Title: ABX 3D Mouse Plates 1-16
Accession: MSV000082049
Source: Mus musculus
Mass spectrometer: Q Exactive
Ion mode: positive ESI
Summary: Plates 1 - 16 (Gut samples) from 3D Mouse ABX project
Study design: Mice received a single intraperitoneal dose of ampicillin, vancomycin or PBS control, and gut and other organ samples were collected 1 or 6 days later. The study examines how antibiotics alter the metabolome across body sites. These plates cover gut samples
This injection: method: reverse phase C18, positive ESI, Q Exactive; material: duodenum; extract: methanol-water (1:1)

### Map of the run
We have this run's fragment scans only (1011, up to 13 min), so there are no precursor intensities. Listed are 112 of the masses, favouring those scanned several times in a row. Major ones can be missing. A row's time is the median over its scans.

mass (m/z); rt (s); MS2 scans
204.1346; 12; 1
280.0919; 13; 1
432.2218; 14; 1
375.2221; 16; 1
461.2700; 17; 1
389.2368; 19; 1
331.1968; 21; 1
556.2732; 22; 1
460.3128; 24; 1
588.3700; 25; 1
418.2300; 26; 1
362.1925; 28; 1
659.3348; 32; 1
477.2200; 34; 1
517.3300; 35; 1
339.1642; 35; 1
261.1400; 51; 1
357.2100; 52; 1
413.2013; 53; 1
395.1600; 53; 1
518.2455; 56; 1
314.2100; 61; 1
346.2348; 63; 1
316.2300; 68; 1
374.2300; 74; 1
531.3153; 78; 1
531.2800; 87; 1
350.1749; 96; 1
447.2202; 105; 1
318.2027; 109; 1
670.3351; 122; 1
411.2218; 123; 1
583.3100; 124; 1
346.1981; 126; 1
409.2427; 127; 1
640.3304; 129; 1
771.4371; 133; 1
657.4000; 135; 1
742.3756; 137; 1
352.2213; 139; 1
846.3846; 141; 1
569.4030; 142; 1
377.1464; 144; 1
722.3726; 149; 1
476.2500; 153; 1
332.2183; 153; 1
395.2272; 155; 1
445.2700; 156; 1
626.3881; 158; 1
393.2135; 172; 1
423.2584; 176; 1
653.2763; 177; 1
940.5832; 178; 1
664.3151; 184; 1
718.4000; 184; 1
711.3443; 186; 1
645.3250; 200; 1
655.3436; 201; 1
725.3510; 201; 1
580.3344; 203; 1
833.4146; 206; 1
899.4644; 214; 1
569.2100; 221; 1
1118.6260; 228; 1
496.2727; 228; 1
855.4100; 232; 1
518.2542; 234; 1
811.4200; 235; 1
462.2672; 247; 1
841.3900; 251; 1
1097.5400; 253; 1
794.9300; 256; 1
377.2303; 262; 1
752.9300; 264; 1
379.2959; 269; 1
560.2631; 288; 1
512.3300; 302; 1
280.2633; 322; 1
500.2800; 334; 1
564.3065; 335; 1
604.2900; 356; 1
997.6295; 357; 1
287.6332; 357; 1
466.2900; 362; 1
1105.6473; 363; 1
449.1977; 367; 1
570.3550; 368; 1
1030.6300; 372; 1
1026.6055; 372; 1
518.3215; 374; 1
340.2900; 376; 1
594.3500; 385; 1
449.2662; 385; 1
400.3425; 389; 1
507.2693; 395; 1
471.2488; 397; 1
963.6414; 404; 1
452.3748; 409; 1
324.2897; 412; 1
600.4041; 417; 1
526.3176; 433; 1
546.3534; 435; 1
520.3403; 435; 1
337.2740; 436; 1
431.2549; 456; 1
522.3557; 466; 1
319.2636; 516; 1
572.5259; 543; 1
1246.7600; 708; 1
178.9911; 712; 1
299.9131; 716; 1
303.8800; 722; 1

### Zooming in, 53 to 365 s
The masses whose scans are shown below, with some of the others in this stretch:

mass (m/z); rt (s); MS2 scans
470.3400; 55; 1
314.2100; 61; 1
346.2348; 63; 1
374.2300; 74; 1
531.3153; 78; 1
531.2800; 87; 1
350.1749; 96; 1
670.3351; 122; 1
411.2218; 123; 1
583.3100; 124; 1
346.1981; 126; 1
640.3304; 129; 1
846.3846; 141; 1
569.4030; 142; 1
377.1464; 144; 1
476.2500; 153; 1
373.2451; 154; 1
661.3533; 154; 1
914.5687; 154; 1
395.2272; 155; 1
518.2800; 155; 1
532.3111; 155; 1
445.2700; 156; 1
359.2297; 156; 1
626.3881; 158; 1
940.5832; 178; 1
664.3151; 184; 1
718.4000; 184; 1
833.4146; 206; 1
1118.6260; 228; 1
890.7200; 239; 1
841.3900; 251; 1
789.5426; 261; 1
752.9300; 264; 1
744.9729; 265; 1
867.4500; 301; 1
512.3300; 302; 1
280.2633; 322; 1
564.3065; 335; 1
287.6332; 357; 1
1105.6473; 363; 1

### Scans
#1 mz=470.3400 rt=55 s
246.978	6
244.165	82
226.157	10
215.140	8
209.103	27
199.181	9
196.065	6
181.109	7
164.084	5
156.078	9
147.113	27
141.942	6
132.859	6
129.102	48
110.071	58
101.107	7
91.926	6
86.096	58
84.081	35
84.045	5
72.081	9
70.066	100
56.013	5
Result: Fragments with one fitting formula: 147.113 C6H15N2O2+, 110.071 C5H8N3+, 101.107 C5H13N2+, 86.096 C5H12N+, 84.081 C5H10N+, 72.081 C4H10N+, 70.066 C4H8N+. Possible markers: 110.071 (histidine immonium), 86.096 (leucine or isoleucine immonium), 84.081 (lysine or pipecolate immonium). No formula scored well. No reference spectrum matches.

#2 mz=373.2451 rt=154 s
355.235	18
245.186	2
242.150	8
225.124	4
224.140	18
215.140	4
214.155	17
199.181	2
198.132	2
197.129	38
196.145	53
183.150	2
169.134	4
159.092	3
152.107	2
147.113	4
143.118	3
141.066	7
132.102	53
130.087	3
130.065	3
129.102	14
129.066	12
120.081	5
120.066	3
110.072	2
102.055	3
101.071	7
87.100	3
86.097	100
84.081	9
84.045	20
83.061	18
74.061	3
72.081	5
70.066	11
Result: Ion C17H33N4O5+, likely [M+H]+ of C17H32N4O5; structure open. Estimated probability 0.98.
Candidates for C17H32N4O5 [M+H]+, with the chance of each:
- 8% Gln-Ile-Leu, CCC(C)C(NC(=O)C(N)CCC(N)=O)C(=O)NC(CC(C)C)C(=O)O
- 5% Gln-Leu-Ile, CCC(C)C(NC(=O)C(CC(C)C)NC(=O)C(N)CCC(N)=O)C(=O)O
- 5% Gln-Leu-Leu, CC(C)CC(NC(=O)C(CC(C)C)NC(=O)C(N)CCC(N)=O)C(=O)O
- 82% none of these
Peak formulas, by exact mass:
- m/z 70.066 C4H8N+
- m/z 72.081 C4H10N+
- m/z 83.061 C4H7N2+
- m/z 84.045 C4H6NO+
- m/z 84.081 C5H10N+
- m/z 86.097 C5H12N+
- m/z 101.071 C4H9N2O+
- m/z 120.081 C8H10N+
- m/z 129.066 C5H9N2O2+
- m/z 132.102 C6H14NO2+
- m/z 141.066 C6H9N2O2+
- m/z 169.134 C9H17N2O+
- m/z 196.145 C10H18N3O+ loss of C7H15NO4
- m/z 197.129 C10H17N2O2+ loss of C7H16N2O3
- m/z 214.155 C10H20N3O2+ loss of C7H13NO3
- m/z 215.140 C10H19N2O3+ loss of C7H14N2O2
- m/z 224.140 C11H18N3O2+ loss of C6H15NO3
- m/z 225.124 C11H17N2O3+ loss of C6H16N2O2
- m/z 242.150 C11H20N3O3+ loss of C6H13NO2
- m/z 355.235 C17H31N4O4+ loss of H2O

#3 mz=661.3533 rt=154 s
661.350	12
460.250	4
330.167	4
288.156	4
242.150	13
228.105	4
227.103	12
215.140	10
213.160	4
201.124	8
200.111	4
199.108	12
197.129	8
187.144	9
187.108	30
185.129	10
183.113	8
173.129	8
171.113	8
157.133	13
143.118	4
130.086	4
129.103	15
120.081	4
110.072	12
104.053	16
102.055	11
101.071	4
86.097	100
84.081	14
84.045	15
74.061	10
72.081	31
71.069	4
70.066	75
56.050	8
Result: Ion C30H50N6NaO9+, likely [M+Na]+ of C30H50N6O9; structure open. Estimated probability 0.84. Class: Polypeptides. Another ion of the same compound would help confirm this.
Peak formulas, by exact mass:
- m/z 56.050 C3H6N+
- m/z 70.066 C4H8N+
- m/z 72.081 C4H10N+
- m/z 74.061 C3H8NO+
- m/z 84.045 C4H6NO+
- m/z 84.081 C5H10N+
- m/z 86.097 C5H12N+
- m/z 101.071 C4H9N2O+
- m/z 102.055 C4H8NO2+
- m/z 110.072 C5H8N3+
- m/z 120.081 C8H10N+
- m/z 130.086 C6H12NO2+
- m/z 143.118 C7H15N2O+
- m/z 157.133 C8H17N2O+
- m/z 171.113 C8H15N2O2+
- m/z 173.129 C8H17N2O2+
- m/z 183.113 C9H15N2O2+
- m/z 185.129 C9H17N2O2+
- m/z 187.108 C8H15N2O3+
- m/z 187.144 C9H19N2O2+
- m/z 197.129 C10H17N2O2+
- m/z 199.108 C9H15N2O3+
- m/z 201.124 C9H17N2O3+
- m/z 215.140 C13H20NaO+
- m/z 227.103 C10H15N2O4+
- m/z 242.150 C11H20N3O3+
- m/z 288.156 C12H22N3O5+
- m/z 330.167 C14H24N3O6+
- m/z 661.350 C30H50N6NaO9+ (precursor)

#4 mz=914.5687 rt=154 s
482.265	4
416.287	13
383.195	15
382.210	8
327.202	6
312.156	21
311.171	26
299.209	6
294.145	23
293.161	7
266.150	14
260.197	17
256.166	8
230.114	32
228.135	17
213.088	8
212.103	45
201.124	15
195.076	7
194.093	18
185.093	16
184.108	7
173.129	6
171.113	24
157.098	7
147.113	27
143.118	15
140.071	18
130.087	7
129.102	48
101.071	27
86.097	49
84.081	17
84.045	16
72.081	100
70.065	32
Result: Ion formula probably C41H76N11O12+. Estimated probability 0.69.
Peak formulas, by exact mass:
- m/z 70.065 C4H8N+
- m/z 72.081 C4H10N+
- m/z 84.045 C4H6NO+
- m/z 84.081 C5H10N+
- m/z 86.097 C5H12N+
- m/z 101.071 C4H9N2O+
- m/z 130.087 C6H12NO2+
- m/z 140.071 C7H10NO2+
- m/z 143.118 C7H15N2O+
- m/z 147.113 C6H15N2O2+
- m/z 157.098 C7H13N2O2+
- m/z 171.113 C8H15N2O2+
- m/z 173.129 C8H17N2O2+
- m/z 184.108 C8H14N3O2+
- m/z 185.093 C8H13N2O3+
- m/z 194.093 C9H12N3O2+
- m/z 195.076 C9H11N2O3+
- m/z 201.124 C9H17N2O3+
- m/z 212.103 C9H14N3O3+
- m/z 228.135 C10H18N3O3+
- m/z 230.114 C9H16N3O4+
- m/z 256.166 C12H22N3O3+
- m/z 260.197 C12H26N3O3+
- m/z 266.150 C13H20N3O3+
- m/z 294.145 C14H20N3O4+
- m/z 299.209 C14H27N4O3+
- m/z 383.195 C18H23N8O2+
- m/z 482.265 C27H36N3O5+

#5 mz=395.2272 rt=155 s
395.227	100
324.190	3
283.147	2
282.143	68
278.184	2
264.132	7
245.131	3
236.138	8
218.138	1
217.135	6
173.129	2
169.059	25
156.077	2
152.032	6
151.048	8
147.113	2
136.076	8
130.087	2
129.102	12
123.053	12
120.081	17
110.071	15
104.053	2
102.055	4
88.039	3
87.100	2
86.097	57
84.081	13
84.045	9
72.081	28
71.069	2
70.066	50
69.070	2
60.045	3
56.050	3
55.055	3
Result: Comes out with scan 2, and together they fit one molecule, C17H32N4O5, as [M+H]+ there and [M+Na]+ here. The ion is then C17H32N4NaO5+.
Peak formulas, by exact mass:
- m/z 55.055 C4H7+
- m/z 56.050 C3H6N+
- m/z 60.045 C2H6NO+
- m/z 70.066 C4H8N+
- m/z 72.081 C4H10N+
- m/z 84.045 C4H6NO+
- m/z 84.081 C5H10N+
- m/z 86.097 C5H12N+
- m/z 88.039 C3H6NO2+
- m/z 102.055 C4H8NO2+
- m/z 110.071 C5H8N3+
- m/z 120.081 C8H10N+
- m/z 123.053 C4H8N2NaO+
- m/z 136.076 C8H10NO+
- m/z 151.048 C5H8N2NaO2+
- m/z 152.032 C5H7NNaO3+
- m/z 169.059 C5H10N2NaO3+
- m/z 217.135 C13H17N2O+
- m/z 236.138 C10H19N3NaO2+ loss of C7H13NO3
- m/z 264.132 C11H19N3NaO3+ loss of C6H13NO2
- m/z 282.143 C11H21N3NaO4+ loss of C6H11NO
- m/z 324.190 C14H27N3NaO4+ loss of C3H5NO
- m/z 395.227 C17H32N4NaO5+ (precursor)

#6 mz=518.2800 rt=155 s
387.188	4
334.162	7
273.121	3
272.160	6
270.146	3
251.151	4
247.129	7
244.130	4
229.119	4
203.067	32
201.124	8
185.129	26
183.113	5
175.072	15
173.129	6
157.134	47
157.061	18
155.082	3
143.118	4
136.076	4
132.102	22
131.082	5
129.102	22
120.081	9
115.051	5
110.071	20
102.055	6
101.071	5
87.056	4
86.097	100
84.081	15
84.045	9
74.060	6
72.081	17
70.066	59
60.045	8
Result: Ion C22H40N5O9+, likely [M+H]+ of C22H39N5O9; structure open. Estimated probability 0.86.
Peak formulas, by exact mass:
- m/z 60.045 C2H6NO+
- m/z 70.066 C4H8N+
- m/z 72.081 C4H10N+
- m/z 74.060 C3H8NO+
- m/z 84.045 C4H6NO+
- m/z 84.081 C5H10N+
- m/z 86.097 C5H12N+
- m/z 101.071 C4H9N2O+
- m/z 102.055 C4H8NO2+
- m/z 110.071 C5H8N3+
- m/z 115.051 C4H7N2O2+
- m/z 120.081 C8H10N+
- m/z 131.082 C5H11N2O2+
- m/z 132.102 C6H14NO2+
- m/z 157.061 C6H9N2O3+
- m/z 157.134 C8H17N2O+
- m/z 173.129 C8H17N2O2+
- m/z 175.072 C6H11N2O4+
- m/z 183.113 C9H15N2O2+
- m/z 185.129 C9H17N2O2+
- m/z 201.124 C9H17N2O3+
- m/z 203.067 C7H11N2O5+
- m/z 244.130 C10H18N3O4+
- m/z 247.129 C10H19N2O5+
- m/z 251.151 C12H19N4O2+
- m/z 272.160 C12H22N3O4+
- m/z 334.162 C13H24N3O7+ loss of C9H16N2O2
- m/z 387.188 C16H27N4O7+ loss of C6H13NO2

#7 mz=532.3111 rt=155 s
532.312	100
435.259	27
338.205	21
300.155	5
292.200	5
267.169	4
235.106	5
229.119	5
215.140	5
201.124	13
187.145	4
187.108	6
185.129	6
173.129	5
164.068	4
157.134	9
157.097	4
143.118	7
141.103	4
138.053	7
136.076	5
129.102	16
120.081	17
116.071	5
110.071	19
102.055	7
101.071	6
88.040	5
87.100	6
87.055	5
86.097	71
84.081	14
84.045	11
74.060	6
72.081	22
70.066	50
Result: Ion C25H43N5NaO6+, likely [M+Na]+ of C25H43N5O6; structure open. Estimated probability 0.74.
Peak formulas, by exact mass:
- m/z 70.066 C4H8N+
- m/z 72.081 C4H10N+
- m/z 74.060 C3H8NO+
- m/z 84.045 C4H6NO+
- m/z 84.081 C5H10N+
- m/z 86.097 C5H12N+
- m/z 87.055 C3H7N2O+
- m/z 88.040 C3H6NO2+
- m/z 101.071 C4H9N2O+
- m/z 102.055 C4H8NO2+
- m/z 110.071 C5H8N3+
- m/z 116.071 C5H10NO2+
- m/z 120.081 C8H10N+
- m/z 136.076 C8H10NO+
- m/z 138.053 C5H9NNaO2+
- m/z 141.103 C7H13N2O+
- m/z 143.118 C7H15N2O+
- m/z 157.097 C7H13N2O2+
- m/z 157.134 C8H17N2O+
- m/z 164.068 C7H11NNaO2+
- m/z 173.129 C8H17N2O2+
- m/z 185.129 C9H17N2O2+
- m/z 187.108 C8H15N2O3+
- m/z 187.145 C9H19N2O2+
- m/z 201.124 C9H17N2O3+
- m/z 215.140 C10H19N2O3+
- m/z 229.119 C10H17N2O4+
- m/z 235.106 C10H16N2NaO3+
- m/z 267.169 C12H24N2NaO3+
- m/z 292.200 C14H27N3NaO2+
- m/z 300.155 C13H22N3O5+
- m/z 435.259 C20H36N4NaO5+ loss of C5H7NO
- m/z 532.312 C25H43N5NaO6+ (precursor)

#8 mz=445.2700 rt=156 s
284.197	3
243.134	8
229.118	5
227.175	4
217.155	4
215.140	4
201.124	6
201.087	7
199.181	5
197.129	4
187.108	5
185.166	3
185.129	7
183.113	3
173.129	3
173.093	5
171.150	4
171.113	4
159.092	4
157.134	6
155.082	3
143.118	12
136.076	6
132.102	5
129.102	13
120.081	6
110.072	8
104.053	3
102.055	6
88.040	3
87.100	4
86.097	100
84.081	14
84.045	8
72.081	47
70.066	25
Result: Tentative formulas, best first: C25H37N2O5+, score 0.79. Under C25H37N2O5+: assigned product ions: 243.134 C11H19N2O4+, 229.118 C10H17N2O4+, 201.124 C9H17N2O3+, 201.087 C8H13N2O4+, 199.181 C11H23N2O+, 197.129 C10H17N2O2+, 187.108 C8H15N2O3+, 185.129 C9H17N2O2+, 173.093 C7H13N2O3+, 171.113 C8H15N2O2+, 157.134 C8H17N2O+, 143.118 C7H15N2O+, 136.076 C8H10NO+, 132.102 C6H14NO2+, 120.081 C8H10N+, 102.055 C4H8NO2+, 86.097 C5H12N+, 84.081 C5H10N+, 84.045 C4H6NO+, 72.081 C4H10N+, 70.066 C4H8N+. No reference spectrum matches.

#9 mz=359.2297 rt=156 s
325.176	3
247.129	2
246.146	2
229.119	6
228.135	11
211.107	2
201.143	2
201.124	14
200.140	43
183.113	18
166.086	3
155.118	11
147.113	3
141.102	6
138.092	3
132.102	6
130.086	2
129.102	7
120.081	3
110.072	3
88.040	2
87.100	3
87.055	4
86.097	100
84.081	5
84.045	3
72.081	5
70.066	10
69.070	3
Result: Tentatively Asn-Leu-Ile, CCC(C)C(NC(=O)C(CC(C)C)NC(=O)C(N)CC(N)=O)C(=O)O or a related isomer (C16H30N4O5, [M+H]+). Estimated probability 0.52. Class: Polypeptides.
Peak formulas, by exact mass:
- m/z 70.066 C4H8N+
- m/z 72.081 C4H10N+
- m/z 84.081 C5H10N+
- m/z 86.097 C5H12N+
- m/z 132.102 C6H14NO2+
- m/z 141.102 C7H13N2O+
- m/z 155.118 C8H15N2O+
- m/z 183.113 C9H15N2O2+ loss of C7H16N2O3
- m/z 200.140 C9H18N3O2+ loss of C7H13NO3
- m/z 201.124 C9H17N2O3+ loss of C7H14N2O2
- m/z 228.135 C10H18N3O3+ loss of C6H13NO2
- m/z 229.119 C10H17N2O4+ loss of C6H14N2O

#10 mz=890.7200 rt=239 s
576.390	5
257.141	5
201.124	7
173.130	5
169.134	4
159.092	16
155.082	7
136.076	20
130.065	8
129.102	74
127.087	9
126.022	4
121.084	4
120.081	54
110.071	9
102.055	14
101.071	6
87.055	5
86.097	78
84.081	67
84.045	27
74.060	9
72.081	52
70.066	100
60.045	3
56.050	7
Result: Fragments with one fitting formula: 159.092 C10H11N2+, 155.082 C7H11N2O2+, 136.076 C8H10NO+, 130.065 C9H8N+, 127.087 C6H11N2O+, 120.081 C8H10N+, 110.071 C5H8N3+, 102.055 C4H8NO2+, 101.071 C4H9N2O+, 87.055 C3H7N2O+, 86.097 C5H12N+, 84.081 C5H10N+, 84.045 C4H6NO+, 74.060 C3H8NO+, 72.081 C4H10N+, 70.066 C4H8N+, 56.050 C3H6N+. Possible markers: 159.092 (tryptophan immonium), 136.076 (tyrosine immonium), 120.081 (phenylalanine immonium). No formula scored well. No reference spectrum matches.

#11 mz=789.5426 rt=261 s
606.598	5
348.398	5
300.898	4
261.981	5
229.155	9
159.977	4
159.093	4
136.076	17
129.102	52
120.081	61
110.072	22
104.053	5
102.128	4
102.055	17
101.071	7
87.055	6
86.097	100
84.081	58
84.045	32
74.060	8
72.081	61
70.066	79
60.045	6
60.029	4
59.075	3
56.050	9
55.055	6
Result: Fragments with one fitting formula: 136.076 C8H10NO+, 120.081 C8H10N+, 110.072 C5H8N3+, 102.055 C4H8NO2+, 101.071 C4H9N2O+, 87.055 C3H7N2O+, 86.097 C5H12N+, 84.081 C5H10N+, 84.045 C4H6NO+, 74.060 C3H8NO+, 72.081 C4H10N+, 70.066 C4H8N+, 60.045 C2H6NO+, 56.050 C3H6N+, 55.055 C4H7+. Possible markers: 136.076 (tyrosine immonium), 120.081 (phenylalanine immonium), 110.072 (histidine immonium). No formula scored well. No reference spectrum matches.

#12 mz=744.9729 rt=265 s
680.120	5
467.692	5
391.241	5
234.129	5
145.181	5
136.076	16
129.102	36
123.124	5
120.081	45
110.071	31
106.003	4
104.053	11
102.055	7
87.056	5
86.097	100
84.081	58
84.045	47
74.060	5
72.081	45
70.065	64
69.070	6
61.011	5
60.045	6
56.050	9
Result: Fragments with one fitting formula: 136.076 C8H10NO+, 120.081 C8H10N+, 110.071 C5H8N3+, 102.055 C4H8NO2+, 86.097 C5H12N+, 84.081 C5H10N+, 84.045 C4H6NO+, 74.060 C3H8NO+, 72.081 C4H10N+, 70.065 C4H8N+, 69.070 C5H9+, 60.045 C2H6NO+, 56.050 C3H6N+. Possible markers: 136.076 (tyrosine immonium), 120.081 (phenylalanine immonium), 110.071 (histidine immonium). No formula scored well. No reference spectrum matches.

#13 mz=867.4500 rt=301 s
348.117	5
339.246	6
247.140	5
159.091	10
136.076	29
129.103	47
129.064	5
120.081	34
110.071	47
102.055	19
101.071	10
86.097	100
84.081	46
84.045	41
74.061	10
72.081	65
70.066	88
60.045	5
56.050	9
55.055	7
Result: Fragments with one fitting formula: 159.091 C10H11N2+, 136.076 C8H10NO+, 120.081 C8H10N+, 110.071 C5H8N3+, 102.055 C4H8NO2+, 101.071 C4H9N2O+, 86.097 C5H12N+, 84.081 C5H10N+, 84.045 C4H6NO+, 74.061 C3H8NO+, 72.081 C4H10N+, 70.066 C4H8N+, 60.045 C2H6NO+, 56.050 C3H6N+. Possible markers: 136.076 (tyrosine immonium), 120.081 (phenylalanine immonium), 110.071 (histidine immonium). No formula scored well. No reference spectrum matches.

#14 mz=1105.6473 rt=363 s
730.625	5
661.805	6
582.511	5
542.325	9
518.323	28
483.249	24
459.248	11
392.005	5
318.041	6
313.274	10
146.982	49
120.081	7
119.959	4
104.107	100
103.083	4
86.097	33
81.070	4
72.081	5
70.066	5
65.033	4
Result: Fragments with one fitting formula: 120.081 C8H10N+, 104.107 C5H14NO+, 86.097 C5H12N+, 72.081 C4H10N+. Possible markers: 104.107 (choline), 86.097 (leucine or isoleucine immonium). No formula scored well. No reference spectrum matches.

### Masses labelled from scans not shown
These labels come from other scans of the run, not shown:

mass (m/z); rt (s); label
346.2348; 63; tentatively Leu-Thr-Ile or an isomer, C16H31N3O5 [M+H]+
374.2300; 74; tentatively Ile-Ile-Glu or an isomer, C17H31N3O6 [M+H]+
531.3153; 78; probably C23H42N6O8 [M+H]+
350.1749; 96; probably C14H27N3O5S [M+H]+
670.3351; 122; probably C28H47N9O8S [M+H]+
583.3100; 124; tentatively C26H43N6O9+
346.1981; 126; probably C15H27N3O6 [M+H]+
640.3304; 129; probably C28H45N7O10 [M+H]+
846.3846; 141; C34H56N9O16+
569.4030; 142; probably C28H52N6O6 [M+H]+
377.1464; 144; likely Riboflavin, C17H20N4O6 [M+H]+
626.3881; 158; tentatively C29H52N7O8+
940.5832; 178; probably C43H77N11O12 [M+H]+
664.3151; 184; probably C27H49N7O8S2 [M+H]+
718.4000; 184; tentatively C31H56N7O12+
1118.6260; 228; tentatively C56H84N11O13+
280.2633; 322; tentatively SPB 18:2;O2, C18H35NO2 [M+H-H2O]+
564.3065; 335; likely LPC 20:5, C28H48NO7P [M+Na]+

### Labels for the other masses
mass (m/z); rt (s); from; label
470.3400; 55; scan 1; unlabelled
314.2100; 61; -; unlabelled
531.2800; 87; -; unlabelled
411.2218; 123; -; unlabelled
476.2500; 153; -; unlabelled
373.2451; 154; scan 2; probably C17H32N4O5 [M+H]+
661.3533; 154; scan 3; probably C30H50N6O9 [M+Na]+
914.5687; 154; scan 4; tentatively C41H76N11O12+
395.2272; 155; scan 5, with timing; probably [M+Na]+ of the molecule that gives 373.2451 (C17H32N4O5)
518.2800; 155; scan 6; probably C22H39N5O9 [M+H]+
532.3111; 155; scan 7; probably C25H43N5O6 [M+Na]+
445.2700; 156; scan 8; unlabelled
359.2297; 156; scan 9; tentatively Asn-Leu-Ile or an isomer, C16H30N4O5 [M+H]+
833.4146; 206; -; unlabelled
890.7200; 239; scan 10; unlabelled
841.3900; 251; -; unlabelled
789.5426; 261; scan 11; unlabelled
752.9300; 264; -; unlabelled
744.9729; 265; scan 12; unlabelled
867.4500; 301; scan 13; unlabelled
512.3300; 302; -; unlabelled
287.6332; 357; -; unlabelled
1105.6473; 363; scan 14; unlabelled

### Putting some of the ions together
- At 154 s, 2 masses probably come from one molecule, C17H32N4O5: 373.2451 [M+H]+ and 395.2272 [M+Na]+.